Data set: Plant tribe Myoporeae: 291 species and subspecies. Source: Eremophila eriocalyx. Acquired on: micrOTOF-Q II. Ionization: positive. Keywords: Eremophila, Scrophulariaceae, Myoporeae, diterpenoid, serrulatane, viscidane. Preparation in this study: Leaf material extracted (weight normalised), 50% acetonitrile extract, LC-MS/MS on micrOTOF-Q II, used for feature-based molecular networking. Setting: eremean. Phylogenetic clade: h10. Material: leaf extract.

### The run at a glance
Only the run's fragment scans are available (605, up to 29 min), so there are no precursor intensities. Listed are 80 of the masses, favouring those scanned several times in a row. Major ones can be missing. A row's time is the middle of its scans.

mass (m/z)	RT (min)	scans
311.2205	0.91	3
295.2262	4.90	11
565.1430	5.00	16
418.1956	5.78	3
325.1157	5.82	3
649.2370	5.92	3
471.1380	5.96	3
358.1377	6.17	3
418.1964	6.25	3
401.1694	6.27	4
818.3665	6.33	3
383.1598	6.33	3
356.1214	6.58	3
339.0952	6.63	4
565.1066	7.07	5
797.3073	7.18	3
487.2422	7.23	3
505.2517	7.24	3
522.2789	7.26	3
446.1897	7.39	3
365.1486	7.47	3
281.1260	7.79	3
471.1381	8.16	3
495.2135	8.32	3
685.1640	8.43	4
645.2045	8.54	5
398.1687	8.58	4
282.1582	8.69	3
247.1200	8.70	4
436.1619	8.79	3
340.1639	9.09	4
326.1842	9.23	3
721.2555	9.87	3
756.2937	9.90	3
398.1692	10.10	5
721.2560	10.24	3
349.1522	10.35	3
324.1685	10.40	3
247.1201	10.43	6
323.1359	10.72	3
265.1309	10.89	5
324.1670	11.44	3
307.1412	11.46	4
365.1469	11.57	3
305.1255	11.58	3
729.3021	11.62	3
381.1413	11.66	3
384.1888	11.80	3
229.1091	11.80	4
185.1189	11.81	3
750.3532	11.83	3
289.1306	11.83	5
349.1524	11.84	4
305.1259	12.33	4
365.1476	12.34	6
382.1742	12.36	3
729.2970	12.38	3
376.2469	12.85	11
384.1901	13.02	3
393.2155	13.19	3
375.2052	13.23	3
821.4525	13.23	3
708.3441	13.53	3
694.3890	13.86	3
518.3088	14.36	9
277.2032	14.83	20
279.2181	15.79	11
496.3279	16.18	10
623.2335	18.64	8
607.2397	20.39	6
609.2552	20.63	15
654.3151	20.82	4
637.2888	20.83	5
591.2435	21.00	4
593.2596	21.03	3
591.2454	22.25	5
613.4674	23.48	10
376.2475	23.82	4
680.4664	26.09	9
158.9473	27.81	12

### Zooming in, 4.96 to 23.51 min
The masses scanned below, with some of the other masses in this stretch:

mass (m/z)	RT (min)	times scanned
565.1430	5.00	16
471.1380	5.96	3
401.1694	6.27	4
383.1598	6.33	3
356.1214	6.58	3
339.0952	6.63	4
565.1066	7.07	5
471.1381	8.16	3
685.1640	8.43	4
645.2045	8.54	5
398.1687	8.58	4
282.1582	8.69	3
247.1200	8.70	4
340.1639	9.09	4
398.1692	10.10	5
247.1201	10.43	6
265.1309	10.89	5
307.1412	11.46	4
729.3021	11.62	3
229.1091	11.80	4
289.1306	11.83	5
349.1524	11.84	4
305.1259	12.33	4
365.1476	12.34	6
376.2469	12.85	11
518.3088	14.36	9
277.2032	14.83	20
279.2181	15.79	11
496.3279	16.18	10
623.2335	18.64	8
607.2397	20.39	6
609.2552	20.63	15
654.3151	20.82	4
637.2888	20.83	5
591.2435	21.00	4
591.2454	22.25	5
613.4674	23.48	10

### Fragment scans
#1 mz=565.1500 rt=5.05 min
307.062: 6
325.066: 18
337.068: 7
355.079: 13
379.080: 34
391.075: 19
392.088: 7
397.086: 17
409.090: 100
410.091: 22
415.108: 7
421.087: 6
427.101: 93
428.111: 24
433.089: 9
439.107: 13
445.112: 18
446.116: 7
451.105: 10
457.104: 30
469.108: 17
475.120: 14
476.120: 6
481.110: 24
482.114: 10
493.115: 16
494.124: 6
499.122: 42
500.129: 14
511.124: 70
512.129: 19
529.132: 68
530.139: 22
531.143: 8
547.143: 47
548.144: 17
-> C26H29O14+; most likely C26H28O14 as [M+H]+. No structure assigned. (p = 0.91). Class: Flavonoids. This scan alone may not settle the call.
Peaks: 307.062 C18H11O5+; 337.068 C19H13O6+; 355.079 C19H15O7+; 415.108 C14H23O14+; 421.087 C23H17O8+; 427.101 C22H19O9+; 433.089 C24H17O8+; 445.112 C22H21O10+; 469.108 C24H21O10+; 475.120 C23H23O11+ (C3H6O3 lost); 481.110 C25H21O10+; 493.115 C26H21O10+; 499.122 C25H23O11+; 511.124 C26H23O11+ (3 H2O lost); 529.132 C26H25O12+ (2 H2O lost); 547.143 C26H27O13+ (H2O lost)

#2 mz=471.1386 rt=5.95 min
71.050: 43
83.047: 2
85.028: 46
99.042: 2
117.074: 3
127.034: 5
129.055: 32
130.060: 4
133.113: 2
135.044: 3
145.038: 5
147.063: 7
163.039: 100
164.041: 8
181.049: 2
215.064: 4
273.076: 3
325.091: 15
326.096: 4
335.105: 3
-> Reads as metal adduct ion. (p = 0.58)

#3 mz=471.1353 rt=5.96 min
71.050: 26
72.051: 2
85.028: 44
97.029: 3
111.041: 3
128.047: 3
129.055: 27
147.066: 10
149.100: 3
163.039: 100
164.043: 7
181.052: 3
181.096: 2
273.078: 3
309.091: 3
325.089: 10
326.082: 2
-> Reads as metal adduct ion. (p = 0.58)

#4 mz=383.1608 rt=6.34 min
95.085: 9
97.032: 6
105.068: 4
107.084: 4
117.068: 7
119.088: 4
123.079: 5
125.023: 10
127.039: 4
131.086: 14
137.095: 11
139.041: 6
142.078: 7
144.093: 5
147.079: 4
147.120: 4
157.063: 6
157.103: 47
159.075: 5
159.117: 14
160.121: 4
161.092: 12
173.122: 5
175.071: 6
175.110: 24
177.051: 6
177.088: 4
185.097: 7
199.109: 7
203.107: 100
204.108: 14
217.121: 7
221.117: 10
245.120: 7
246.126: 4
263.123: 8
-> Ion formula probably C21H23N2O5+. (p = 0.54).
Peaks: 95.085 C7H11+; 105.068 C8H9+; 117.068 C9H9+; 123.079 C8H11O+; 125.023 C6H5O3+; 127.039 C6H7O3+; 131.086 C10H11+; 137.095 C9H13O+; 147.079 C10H11O+; 157.103 C12H13+; 159.075 C6H11N2O3+; 159.117 C12H15+; 161.092 C6H13N2O3+; 175.071 C6H11N2O4+; 175.110 C12H15O+; 177.051 C5H9N2O5+; 177.088 C6H13N2O4+; 185.097 C13H13O+; 199.109 C9H15N2O3+; 203.107 C13H15O2+; 217.121 C14H17O2+; 221.117 C13H17O3+
Possible structures for C21H22N2O5 [M+H]+ (probability): Cc1ccc(NC(=O)C2(C)Cc3cc(C(C)C)ccc3C(=O)O2)c([N+](=O)[O-])c1 0.22; none of these 0.78

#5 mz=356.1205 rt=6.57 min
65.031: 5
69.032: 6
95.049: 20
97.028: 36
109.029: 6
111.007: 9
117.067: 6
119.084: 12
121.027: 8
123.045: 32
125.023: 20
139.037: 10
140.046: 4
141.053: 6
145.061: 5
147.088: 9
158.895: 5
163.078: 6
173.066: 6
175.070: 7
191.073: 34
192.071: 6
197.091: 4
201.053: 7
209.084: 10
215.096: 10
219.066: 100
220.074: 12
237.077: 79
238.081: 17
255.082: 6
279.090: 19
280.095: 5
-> Reads as metal adduct ion. (p = 0.51)

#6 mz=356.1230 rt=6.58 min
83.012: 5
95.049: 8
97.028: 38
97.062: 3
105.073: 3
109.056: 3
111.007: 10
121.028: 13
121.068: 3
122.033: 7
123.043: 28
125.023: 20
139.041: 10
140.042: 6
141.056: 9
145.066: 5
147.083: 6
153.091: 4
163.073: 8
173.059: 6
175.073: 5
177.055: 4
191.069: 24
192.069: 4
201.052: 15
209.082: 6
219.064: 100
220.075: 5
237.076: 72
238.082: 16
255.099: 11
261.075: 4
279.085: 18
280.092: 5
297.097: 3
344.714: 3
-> Reads as metal adduct ion. (p = 0.51)

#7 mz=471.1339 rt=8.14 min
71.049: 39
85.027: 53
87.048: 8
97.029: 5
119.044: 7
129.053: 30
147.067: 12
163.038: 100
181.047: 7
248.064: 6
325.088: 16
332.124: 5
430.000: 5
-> Reads as metal adduct ion. (p = 0.58)

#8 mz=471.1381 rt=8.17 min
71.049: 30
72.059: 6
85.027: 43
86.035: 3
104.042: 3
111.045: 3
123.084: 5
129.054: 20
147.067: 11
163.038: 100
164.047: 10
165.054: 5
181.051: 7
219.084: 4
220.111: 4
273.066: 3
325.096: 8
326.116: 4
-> Reads as metal adduct ion. (p = 0.58)

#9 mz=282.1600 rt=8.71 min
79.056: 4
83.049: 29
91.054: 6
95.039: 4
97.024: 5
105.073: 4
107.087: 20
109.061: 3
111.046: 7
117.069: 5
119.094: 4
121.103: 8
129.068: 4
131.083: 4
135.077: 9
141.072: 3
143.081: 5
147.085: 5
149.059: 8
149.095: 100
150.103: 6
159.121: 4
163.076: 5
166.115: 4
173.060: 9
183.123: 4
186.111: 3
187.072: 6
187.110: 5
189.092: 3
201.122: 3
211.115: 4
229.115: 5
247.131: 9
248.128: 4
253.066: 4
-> Ion formula probably C17H20N3O+. (p = 0.54).
Peaks: 83.049 C5H7O+; 91.054 C7H7+; 107.087 C8H11+; 117.069 C9H9+; 121.103 C9H13+; 149.095 C10H13O+; 150.103 C8H12N3+

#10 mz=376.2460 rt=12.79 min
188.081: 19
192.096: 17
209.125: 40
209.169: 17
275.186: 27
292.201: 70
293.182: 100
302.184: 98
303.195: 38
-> Ion formula probably C22H34NO4+. This scan alone may not settle the call. (p = 0.78).
Peaks: 303.195 C19H27O3+ (C3H7NO lost)

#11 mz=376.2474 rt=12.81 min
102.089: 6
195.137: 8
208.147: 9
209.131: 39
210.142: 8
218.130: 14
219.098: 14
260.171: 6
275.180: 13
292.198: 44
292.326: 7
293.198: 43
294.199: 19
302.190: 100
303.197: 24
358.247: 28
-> Ion formula probably C22H34NO4+. This scan alone may not settle the call.

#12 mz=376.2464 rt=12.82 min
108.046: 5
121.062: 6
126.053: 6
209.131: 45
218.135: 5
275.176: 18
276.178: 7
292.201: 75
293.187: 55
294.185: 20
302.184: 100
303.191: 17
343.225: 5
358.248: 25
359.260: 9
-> Ion formula probably C22H34NO4+. This scan alone may not settle the call. (p = 0.78).
Peaks: 108.046 C6H6NO+; 126.053 C6H8NO2+; 275.176 C21H23+; 293.187 C21H25O+; 294.185 C20H24NO+

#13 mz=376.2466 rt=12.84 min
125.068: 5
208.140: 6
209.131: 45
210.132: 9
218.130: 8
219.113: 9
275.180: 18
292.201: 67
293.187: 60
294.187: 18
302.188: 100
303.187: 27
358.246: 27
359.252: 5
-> Ion formula probably C22H34NO4+. This scan alone may not settle the call.

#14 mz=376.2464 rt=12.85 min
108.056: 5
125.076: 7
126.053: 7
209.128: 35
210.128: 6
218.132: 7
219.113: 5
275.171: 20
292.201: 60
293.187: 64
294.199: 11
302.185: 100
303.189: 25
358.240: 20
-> Ion formula probably C22H34NO4+. This scan alone may not settle the call. (p = 0.76).
Peaks: 293.187 C21H25O+; 358.240 C22H32NO3+ (H2O lost)

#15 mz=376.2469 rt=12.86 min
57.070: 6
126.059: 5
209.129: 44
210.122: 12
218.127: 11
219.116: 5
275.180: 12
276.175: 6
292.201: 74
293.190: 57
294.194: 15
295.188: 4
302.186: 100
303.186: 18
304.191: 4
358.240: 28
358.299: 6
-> Ion formula probably C22H34NO4+. This scan alone may not settle the call. (p = 0.83).
Peaks: 57.070 C4H9+; 275.180 C21H23+; 276.175 C20H22N+; 293.190 C21H25O+; 295.188 C17H27O4+ (C5H7N lost); 358.240 C22H32NO3+ (H2O lost)

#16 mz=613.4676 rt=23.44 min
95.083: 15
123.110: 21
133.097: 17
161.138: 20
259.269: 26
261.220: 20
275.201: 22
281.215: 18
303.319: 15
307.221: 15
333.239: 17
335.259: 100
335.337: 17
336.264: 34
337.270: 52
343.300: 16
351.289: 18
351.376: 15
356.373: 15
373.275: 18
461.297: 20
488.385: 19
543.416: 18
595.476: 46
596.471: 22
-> Ion formula probably C35H65O8+. This scan alone may not settle the call.

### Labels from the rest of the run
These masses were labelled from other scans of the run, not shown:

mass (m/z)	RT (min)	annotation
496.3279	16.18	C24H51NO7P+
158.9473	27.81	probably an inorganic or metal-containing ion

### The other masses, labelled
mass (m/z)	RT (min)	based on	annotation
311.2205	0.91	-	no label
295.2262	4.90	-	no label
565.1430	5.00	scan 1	probably C26H28O14 [M+H]+
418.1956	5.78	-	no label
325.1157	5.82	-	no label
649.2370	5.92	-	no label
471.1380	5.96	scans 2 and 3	probably a metal adduct ion
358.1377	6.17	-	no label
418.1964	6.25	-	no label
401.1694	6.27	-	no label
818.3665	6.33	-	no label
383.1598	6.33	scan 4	tentatively C21H23N2O5+
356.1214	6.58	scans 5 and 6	probably a metal adduct ion
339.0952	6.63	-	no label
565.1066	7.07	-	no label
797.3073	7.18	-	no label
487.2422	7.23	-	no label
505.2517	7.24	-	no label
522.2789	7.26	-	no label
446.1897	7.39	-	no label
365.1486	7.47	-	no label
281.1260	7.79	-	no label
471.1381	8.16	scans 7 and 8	probably a metal adduct ion
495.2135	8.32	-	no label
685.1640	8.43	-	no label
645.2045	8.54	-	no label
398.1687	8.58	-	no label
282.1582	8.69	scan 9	tentatively C17H20N3O+
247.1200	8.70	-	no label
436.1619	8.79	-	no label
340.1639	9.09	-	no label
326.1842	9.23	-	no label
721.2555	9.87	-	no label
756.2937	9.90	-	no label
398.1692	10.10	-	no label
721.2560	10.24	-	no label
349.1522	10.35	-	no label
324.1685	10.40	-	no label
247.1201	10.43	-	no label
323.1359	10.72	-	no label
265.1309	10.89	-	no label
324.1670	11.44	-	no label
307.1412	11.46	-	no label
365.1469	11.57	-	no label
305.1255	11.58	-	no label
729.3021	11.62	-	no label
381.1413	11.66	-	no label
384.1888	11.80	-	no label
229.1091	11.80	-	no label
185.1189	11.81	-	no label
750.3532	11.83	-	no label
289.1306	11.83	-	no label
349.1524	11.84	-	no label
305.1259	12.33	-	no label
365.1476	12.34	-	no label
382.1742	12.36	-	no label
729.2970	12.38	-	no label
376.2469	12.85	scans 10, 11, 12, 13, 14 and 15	tentatively C22H34NO4+
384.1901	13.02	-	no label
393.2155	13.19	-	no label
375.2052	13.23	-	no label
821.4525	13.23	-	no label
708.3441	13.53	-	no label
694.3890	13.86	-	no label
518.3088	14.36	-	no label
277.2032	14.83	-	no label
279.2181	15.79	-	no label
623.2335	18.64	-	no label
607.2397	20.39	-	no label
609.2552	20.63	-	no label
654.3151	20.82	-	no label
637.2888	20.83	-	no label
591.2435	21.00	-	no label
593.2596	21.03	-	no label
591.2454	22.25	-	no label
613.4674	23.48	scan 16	tentatively C35H65O8+
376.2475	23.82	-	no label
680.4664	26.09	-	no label